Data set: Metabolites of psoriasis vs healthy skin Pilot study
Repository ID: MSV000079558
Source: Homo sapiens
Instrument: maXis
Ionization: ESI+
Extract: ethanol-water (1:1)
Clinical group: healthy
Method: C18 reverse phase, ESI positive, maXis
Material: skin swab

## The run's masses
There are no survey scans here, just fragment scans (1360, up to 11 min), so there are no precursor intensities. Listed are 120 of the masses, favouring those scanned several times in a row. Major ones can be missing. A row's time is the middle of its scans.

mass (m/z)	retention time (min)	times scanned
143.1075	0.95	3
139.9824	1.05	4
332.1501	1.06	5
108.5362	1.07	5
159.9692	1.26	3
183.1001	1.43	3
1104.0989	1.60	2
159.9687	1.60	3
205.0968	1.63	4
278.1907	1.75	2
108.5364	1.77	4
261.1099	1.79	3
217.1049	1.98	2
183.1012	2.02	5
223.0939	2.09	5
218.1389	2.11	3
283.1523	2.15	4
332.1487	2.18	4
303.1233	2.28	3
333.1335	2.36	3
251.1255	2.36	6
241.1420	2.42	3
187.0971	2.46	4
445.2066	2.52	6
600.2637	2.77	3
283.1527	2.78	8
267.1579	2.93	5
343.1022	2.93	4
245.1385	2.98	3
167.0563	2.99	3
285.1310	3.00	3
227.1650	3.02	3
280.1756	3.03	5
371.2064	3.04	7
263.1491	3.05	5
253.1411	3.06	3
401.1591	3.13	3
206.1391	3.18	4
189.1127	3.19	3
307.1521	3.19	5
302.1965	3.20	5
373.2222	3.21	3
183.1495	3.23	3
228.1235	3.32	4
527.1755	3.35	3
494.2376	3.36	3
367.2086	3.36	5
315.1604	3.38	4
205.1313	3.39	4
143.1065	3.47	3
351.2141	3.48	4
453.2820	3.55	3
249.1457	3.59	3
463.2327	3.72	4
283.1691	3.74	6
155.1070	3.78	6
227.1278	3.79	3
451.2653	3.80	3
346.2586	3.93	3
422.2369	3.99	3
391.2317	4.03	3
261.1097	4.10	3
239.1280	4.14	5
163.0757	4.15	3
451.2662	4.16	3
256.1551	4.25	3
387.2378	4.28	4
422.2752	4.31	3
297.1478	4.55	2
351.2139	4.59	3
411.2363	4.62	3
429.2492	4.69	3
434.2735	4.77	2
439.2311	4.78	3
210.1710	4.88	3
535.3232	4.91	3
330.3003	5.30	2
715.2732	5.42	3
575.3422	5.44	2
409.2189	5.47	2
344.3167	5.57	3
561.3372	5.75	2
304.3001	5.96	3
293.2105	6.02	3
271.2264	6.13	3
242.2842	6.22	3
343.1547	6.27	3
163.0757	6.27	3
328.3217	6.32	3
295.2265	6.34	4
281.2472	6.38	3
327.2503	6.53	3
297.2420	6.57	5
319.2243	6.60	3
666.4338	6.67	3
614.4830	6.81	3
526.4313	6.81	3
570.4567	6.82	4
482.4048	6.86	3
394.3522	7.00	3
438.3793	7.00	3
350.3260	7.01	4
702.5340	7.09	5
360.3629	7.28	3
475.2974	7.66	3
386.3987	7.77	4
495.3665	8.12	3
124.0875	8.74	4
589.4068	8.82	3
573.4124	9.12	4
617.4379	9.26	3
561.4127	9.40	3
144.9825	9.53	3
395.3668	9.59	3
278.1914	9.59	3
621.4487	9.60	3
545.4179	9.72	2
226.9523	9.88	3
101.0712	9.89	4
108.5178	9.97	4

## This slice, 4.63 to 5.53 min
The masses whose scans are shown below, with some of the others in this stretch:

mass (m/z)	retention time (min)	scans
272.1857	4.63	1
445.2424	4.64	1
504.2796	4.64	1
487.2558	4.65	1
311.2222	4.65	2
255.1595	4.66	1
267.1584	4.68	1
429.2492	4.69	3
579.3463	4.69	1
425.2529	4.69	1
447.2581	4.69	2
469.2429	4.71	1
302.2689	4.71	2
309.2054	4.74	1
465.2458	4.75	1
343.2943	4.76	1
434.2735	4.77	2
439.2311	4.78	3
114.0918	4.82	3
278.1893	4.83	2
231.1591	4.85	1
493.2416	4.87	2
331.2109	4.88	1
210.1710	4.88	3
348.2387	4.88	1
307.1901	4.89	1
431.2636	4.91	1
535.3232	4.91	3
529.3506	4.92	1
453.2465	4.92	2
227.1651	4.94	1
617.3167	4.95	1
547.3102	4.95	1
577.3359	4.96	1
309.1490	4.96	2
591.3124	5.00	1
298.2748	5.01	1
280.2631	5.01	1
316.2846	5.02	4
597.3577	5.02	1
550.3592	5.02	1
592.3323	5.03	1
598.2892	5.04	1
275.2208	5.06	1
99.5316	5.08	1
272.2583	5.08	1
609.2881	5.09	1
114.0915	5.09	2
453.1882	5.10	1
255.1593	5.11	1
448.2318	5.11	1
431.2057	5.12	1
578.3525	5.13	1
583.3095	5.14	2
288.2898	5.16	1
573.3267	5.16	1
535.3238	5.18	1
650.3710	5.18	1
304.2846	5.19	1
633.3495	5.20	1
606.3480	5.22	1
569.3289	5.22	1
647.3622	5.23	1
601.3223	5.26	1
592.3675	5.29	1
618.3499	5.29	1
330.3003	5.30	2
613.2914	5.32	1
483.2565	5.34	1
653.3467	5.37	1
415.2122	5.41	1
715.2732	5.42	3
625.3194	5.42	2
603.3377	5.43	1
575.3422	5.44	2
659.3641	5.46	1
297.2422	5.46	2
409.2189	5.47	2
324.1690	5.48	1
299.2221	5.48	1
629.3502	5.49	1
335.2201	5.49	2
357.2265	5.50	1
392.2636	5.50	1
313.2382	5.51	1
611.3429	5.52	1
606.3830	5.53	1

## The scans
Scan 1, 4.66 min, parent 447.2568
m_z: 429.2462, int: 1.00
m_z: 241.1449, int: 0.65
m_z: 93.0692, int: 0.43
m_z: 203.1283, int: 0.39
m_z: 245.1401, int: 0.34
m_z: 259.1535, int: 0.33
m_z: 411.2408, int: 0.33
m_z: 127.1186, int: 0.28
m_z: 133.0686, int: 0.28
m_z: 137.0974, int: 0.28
Neutral losses: H2O to 429.2462. By mass alone: 93.0692 C7H9+. No formula scored well. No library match.

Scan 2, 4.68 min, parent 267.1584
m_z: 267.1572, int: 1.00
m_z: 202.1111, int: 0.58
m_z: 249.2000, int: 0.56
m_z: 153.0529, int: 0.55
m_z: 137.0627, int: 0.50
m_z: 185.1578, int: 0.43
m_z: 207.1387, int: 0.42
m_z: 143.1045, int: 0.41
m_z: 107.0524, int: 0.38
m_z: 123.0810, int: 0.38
By mass alone: 123.0810 C8H11O+. No formula scored well. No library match.

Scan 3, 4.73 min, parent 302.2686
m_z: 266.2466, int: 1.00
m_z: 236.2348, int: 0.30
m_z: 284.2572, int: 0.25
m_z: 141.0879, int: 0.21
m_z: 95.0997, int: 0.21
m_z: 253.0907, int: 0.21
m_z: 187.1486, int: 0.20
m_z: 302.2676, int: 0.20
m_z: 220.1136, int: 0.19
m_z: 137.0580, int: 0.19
Tentative composition C17H36NO3+. Much of the strong signal is not assigned to this ion.

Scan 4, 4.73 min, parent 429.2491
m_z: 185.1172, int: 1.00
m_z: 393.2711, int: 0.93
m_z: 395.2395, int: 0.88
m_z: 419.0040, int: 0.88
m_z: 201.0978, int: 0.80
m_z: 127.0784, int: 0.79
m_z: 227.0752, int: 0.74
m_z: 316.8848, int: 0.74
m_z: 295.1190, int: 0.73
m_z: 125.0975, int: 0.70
Tentative composition C22H37O8+. This spectrum alone may not be enough to confirm it. Much of the strong signal is not assigned to this ion.

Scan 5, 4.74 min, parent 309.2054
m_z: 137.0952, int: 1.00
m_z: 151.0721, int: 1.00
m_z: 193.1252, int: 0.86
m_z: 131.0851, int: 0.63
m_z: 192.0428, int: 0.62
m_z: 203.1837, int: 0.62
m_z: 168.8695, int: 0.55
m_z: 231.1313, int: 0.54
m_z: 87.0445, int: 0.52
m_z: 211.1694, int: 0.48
By mass alone: 131.0851 C10H11+, 87.0445 C4H7O2+. No formula scored well. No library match.

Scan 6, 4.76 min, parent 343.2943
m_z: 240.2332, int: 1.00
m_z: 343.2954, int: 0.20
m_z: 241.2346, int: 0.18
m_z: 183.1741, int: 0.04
The ion is C19H39N2O3+. A better scan would help confirm this.

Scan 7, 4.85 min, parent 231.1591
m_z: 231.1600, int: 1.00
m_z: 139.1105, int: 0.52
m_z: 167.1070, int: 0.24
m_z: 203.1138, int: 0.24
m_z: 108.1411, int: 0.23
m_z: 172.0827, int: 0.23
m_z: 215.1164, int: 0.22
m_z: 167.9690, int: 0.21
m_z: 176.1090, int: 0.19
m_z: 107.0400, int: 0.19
The ion is C12H23O4+. A better scan would help confirm this.

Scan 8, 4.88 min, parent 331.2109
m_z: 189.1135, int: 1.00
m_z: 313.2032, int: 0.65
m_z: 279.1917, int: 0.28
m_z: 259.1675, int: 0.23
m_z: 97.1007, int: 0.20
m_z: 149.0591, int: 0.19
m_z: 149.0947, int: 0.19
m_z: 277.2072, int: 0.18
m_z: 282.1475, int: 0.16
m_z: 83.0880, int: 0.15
Tentative composition C17H31O6+. A better scan would help confirm this. Much of the strong signal is not assigned to this ion.

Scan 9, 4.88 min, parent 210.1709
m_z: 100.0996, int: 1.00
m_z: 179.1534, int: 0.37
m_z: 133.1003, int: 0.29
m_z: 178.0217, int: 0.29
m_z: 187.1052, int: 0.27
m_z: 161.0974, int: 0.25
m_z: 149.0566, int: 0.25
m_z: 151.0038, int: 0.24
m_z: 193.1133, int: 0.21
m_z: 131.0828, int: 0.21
No formula scored well. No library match.

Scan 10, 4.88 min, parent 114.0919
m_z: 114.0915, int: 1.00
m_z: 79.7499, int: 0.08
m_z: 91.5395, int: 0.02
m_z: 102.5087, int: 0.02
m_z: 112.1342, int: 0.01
Tentative composition C6H12NO+. A better scan would help confirm this.

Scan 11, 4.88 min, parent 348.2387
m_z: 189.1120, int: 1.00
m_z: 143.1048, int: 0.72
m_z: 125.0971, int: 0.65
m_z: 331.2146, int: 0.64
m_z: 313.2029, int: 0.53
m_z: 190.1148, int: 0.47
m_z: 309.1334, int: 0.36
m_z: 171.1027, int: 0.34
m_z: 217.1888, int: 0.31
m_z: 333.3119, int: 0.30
Tentative composition C17H34NO6+. Much of the strong signal is not assigned to this ion.

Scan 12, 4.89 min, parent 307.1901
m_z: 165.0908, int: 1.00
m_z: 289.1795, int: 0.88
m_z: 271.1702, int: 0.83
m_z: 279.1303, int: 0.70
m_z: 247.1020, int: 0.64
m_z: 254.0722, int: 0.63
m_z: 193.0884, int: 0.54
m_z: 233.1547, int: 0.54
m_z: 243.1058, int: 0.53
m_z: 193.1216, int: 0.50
Tentative composition C18H27O4+. Much of the strong signal is not assigned to this ion.

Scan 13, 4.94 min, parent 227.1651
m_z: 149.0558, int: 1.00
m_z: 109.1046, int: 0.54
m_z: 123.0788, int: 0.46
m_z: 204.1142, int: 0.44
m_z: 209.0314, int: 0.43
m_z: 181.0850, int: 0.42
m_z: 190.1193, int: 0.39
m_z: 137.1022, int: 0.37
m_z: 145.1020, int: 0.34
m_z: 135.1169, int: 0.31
By mass alone: 135.1169 C10H15+. No formula scored well. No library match.

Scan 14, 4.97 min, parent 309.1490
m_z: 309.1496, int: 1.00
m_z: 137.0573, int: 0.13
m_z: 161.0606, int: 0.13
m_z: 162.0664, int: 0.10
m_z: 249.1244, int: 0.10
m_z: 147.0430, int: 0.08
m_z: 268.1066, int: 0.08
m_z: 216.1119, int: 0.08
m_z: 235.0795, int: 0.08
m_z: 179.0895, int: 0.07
Tentative composition C20H21O3+. A better scan would help confirm this.

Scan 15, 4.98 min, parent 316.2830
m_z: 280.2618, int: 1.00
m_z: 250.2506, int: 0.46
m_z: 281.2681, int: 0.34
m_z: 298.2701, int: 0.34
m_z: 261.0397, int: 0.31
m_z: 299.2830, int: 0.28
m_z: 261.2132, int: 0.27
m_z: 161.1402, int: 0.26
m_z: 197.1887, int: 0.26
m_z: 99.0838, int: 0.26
Neutral losses: 2 H2O to 280.2618. By mass alone: 161.1402 C6H17N4O+. No formula scored well. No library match.

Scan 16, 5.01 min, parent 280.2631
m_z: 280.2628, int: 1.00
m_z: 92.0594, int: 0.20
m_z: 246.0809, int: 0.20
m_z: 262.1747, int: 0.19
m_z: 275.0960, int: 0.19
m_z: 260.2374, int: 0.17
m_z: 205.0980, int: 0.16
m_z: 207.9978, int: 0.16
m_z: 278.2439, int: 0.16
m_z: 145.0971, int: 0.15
Tentative composition C18H34NO+. A better scan would help confirm this.

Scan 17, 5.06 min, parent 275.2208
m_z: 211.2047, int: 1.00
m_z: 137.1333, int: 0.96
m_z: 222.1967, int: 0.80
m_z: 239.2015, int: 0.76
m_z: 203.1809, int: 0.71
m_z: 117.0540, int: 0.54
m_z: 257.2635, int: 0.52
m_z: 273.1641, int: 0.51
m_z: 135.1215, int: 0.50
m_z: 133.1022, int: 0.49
Tentative composition C15H31O4+. A better scan would help confirm this. Much of the strong signal is not assigned to this ion.

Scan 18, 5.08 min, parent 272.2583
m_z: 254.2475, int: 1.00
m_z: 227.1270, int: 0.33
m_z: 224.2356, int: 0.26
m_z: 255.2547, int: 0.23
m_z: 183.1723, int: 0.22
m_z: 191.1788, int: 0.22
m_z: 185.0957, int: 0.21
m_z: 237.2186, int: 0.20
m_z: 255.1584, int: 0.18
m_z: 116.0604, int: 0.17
The ion is C16H34NO2+.

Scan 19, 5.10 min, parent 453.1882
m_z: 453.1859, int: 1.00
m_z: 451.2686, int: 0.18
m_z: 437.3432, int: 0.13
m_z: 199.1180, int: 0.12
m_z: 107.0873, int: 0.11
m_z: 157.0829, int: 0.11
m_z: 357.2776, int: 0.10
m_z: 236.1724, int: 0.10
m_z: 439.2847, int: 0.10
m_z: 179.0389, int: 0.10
Tentative composition C24H30NaO7+. This ion alone may not settle the call.

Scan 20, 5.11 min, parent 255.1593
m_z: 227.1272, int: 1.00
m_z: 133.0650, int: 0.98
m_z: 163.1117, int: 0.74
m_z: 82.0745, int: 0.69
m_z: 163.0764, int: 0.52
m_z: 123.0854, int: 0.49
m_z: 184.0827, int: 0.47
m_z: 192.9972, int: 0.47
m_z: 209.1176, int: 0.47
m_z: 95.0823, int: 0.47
Neutral losses: C2H4 to 227.1272, C2H6O to 209.1176. By mass alone: 163.1117 C11H15O+. Ranked ion formulas (unconfirmed): C14H23O4+ 0.20. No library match.

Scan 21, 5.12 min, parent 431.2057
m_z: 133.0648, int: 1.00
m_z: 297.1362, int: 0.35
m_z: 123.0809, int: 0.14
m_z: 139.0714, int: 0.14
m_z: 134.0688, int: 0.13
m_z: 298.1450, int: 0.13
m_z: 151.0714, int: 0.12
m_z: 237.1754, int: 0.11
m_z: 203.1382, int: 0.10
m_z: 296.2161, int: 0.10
Tentative composition C24H31O7+. A better scan would help confirm this. (p = 0.76).
Assigned peaks: 123.0809 = C8H11O+; 133.0648 = C9H9O+

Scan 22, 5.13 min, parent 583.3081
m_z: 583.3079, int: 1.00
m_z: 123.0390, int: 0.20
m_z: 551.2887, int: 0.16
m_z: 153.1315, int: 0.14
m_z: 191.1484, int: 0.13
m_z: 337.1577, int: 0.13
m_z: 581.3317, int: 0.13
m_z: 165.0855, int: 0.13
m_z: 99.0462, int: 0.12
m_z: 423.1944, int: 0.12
Tentative composition C28H48NaO11+. This ion alone may not settle the call. Much of the strong signal is not assigned to this ion.

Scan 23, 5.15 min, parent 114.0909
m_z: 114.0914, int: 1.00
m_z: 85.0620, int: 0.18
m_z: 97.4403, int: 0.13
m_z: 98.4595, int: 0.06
Tentative composition C6H12NO+. A better scan would help confirm this.

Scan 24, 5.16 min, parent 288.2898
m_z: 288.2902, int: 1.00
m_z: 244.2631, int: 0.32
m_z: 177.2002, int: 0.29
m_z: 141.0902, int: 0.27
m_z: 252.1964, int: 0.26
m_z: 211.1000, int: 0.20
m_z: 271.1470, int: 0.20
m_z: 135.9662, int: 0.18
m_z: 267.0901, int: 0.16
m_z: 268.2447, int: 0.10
The ion is C17H38NO2+.

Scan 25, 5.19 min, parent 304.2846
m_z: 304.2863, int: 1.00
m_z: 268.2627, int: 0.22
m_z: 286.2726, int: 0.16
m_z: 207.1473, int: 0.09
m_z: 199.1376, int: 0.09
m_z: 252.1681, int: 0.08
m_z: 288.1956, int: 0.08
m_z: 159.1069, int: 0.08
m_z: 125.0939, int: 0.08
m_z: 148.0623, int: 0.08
The ion is C17H38NO3+.

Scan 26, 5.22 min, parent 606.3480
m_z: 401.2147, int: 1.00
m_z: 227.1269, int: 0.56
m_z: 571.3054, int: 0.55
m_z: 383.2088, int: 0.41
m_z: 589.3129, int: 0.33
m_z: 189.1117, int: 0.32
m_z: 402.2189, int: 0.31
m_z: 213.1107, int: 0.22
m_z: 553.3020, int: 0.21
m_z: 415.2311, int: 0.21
Tentative composition C29H52NO12+. This spectrum alone may not be enough to confirm it.

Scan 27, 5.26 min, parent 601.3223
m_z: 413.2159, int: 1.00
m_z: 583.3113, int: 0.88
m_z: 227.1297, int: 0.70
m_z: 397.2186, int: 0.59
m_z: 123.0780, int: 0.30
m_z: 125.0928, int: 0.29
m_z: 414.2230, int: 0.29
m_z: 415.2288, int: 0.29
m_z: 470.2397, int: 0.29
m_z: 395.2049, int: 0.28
Neutral losses: H2O to 583.3113. No formula scored well. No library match.

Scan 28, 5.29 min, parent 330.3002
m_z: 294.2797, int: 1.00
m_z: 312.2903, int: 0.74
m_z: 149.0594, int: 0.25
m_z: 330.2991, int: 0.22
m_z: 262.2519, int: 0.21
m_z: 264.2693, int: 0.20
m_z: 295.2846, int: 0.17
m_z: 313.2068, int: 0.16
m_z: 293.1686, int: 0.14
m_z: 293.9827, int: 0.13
The ion is C19H40NO3+. (p = 0.94).
Candidates for C19H39NO3 [M+H]+, with the chance of each: 3,4-dihydroxy-N-pentadecylbutanamide, CCCCCCCCCCCCCCCNC(=O)CC(O)CO, p=0.05; Penaresidin A, CCC(C)C(O)CCCCCCCCCCC1NC(CO)C1O, p=0.04; CCCCCCCCCCCCCCC(O)CC(=O)NCCO (in silico), p=0.03; something else, p=0.88
Assigned peaks: 262.2519 = C18H32N+; 264.2693 = C18H34N+; 294.2797 = C19H36NO+ (loss of 2 H2O); 312.2903 = C19H38NO2+ (loss of H2O); 330.2991 = precursor

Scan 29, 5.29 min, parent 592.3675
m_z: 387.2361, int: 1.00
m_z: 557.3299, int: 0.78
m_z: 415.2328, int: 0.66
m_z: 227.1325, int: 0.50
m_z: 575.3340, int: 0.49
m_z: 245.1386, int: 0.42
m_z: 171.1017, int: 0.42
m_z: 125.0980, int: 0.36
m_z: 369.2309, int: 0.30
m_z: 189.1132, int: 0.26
Neutral losses: H2O + NH3 to 557.3299. By mass alone: 171.1017 C9H15O3+. No formula scored well. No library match.

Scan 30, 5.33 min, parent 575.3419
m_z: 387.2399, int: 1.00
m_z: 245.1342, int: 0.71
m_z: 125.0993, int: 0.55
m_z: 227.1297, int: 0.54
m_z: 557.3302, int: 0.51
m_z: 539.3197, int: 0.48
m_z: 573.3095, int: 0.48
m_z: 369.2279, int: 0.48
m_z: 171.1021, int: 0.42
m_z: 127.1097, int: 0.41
Tentative composition C29H51O11+. A better scan would help confirm this.

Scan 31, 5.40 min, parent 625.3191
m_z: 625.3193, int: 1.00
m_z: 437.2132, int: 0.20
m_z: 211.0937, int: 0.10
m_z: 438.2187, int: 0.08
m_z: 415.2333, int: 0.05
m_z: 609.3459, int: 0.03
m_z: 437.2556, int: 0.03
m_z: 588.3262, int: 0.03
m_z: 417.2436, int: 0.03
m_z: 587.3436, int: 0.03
The ion is C30H50NaO12+. This ion alone may not settle the call.

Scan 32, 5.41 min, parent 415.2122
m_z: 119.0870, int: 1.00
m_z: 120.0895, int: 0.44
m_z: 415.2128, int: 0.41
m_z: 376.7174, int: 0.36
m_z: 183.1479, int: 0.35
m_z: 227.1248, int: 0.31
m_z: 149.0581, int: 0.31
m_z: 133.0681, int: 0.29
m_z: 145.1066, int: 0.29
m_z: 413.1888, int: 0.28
Tentative composition C24H31O6+. Much of the strong signal is not assigned to this ion.

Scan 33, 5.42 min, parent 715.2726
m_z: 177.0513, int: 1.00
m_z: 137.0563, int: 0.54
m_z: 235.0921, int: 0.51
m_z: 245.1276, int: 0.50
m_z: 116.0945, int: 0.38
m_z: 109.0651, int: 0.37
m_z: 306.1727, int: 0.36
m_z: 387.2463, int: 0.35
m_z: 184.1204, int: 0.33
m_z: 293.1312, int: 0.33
Tentative composition C40H43O12+. A better scan would help confirm this. Much of the strong signal is not assigned to this ion.

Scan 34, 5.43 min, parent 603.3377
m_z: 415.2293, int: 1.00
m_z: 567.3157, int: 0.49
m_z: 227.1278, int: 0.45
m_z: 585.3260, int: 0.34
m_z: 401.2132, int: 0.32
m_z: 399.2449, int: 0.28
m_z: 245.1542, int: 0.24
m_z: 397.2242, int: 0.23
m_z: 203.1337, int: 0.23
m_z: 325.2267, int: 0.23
The ion is C30H51O12+. A better scan would help confirm this.

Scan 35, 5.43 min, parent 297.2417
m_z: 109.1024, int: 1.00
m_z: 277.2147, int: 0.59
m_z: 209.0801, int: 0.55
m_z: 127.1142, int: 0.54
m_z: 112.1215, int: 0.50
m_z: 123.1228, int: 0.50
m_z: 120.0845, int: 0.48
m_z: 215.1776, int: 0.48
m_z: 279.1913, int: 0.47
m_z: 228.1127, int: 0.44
Tentative composition C18H33O3+. A better scan would help confirm this. Much of the strong signal is not assigned to this ion.

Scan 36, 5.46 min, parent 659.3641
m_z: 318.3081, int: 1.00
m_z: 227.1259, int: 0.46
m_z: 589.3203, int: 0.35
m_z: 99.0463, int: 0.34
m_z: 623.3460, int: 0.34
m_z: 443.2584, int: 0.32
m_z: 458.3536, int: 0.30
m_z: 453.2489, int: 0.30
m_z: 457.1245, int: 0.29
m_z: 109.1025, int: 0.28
No formula scored well. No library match.

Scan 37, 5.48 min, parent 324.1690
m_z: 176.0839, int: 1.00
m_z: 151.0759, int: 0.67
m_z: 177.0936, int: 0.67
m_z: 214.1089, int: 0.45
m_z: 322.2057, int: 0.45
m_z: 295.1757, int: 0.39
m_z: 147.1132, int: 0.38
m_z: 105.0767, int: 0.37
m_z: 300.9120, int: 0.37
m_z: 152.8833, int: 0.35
By mass alone: 151.0759 C9H11O2+, 147.1132 C6H15N2O2+. No formula scored well. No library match.

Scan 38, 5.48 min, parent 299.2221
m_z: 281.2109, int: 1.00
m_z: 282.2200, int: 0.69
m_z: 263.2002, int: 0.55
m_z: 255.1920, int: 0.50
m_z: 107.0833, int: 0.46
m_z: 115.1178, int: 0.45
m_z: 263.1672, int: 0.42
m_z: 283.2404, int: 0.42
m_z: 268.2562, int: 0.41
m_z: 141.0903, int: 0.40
The ion is C17H31O4+. Much of the strong signal is not assigned to this ion.

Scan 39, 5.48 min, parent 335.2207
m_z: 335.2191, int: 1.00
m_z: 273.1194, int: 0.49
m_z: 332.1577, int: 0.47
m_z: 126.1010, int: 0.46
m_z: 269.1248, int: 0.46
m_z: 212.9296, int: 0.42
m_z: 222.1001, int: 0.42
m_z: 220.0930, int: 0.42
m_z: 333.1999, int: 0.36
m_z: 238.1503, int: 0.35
Tentative composition C18H32NaO4+. This ion alone may not settle the call. Much of the strong signal is not assigned to this ion.

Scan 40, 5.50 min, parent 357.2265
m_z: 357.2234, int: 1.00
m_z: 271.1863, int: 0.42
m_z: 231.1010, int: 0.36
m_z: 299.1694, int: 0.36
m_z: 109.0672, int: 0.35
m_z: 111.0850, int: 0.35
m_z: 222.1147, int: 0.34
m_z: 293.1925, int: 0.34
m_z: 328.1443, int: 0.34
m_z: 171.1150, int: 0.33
No formula scored well. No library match.

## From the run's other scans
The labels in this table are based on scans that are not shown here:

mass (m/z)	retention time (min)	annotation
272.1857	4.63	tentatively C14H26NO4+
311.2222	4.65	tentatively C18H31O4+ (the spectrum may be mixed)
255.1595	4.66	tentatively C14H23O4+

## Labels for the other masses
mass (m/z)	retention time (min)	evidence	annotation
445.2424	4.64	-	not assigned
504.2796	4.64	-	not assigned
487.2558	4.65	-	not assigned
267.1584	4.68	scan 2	not assigned
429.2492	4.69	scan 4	tentatively C22H37O8+ (the spectrum may be mixed)
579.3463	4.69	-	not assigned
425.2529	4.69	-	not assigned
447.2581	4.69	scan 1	not assigned
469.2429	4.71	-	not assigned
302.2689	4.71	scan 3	tentatively C17H36NO3+ (the spectrum may be mixed)
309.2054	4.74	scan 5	not assigned
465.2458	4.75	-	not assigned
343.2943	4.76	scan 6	probably C19H39N2O3+
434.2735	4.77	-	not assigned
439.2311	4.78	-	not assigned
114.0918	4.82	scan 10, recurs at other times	tentatively C6H12NO+ (perhaps background, or a peak's tail)
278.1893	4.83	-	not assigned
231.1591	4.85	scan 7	probably C12H23O4+
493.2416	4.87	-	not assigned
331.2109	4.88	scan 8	tentatively C17H31O6+ (the spectrum may be mixed)
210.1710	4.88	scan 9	not assigned
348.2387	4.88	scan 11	tentatively C17H34NO6+ (the spectrum may be mixed)
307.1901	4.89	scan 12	tentatively C18H27O4+ (the spectrum may be mixed)
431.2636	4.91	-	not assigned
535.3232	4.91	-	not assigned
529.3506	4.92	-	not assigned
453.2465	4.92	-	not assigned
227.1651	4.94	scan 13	not assigned
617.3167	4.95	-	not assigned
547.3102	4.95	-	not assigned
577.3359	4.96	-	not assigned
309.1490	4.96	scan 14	tentatively C20H21O3+
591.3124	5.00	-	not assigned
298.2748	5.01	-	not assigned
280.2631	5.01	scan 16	tentatively C18H34NO+
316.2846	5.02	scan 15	not assigned
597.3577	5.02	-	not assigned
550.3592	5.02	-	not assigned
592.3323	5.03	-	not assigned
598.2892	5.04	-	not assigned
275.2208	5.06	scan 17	tentatively C15H31O4+ (the spectrum may be mixed)
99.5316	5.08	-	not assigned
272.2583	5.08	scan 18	probably C16H34NO2+
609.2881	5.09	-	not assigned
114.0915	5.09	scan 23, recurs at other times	tentatively C6H12NO+ (perhaps background, or a peak's tail)
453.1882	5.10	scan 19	tentatively C24H30NaO7+
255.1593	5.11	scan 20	not assigned
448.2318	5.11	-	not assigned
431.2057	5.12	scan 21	tentatively C24H31O7+
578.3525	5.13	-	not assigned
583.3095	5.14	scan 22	tentatively C28H48NaO11+ (the spectrum may be mixed)
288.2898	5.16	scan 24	probably C17H38NO2+
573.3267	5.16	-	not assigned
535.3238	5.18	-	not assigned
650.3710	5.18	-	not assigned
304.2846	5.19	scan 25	probably C17H38NO3+
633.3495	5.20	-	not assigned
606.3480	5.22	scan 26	tentatively C29H52NO12+
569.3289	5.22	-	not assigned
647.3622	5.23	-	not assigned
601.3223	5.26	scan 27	not assigned
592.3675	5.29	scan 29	not assigned
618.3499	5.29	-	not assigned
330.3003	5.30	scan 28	C19H40NO3+
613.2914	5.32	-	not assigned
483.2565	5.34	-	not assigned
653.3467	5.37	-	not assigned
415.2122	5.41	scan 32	tentatively C24H31O6+ (the spectrum may be mixed)
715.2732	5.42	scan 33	tentatively C40H43O12+ (the spectrum may be mixed)
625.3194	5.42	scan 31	probably C30H50NaO12+
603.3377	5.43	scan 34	probably C30H51O12+
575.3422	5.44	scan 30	tentatively C29H51O11+
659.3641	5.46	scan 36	not assigned
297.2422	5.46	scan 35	tentatively C18H33O3+ (the spectrum may be mixed)
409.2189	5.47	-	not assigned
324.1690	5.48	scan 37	not assigned
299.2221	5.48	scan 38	probably C17H31O4+ (the spectrum may be mixed)
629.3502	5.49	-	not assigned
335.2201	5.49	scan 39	tentatively C18H32NaO4+ (the spectrum may be mixed)
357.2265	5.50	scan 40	not assigned
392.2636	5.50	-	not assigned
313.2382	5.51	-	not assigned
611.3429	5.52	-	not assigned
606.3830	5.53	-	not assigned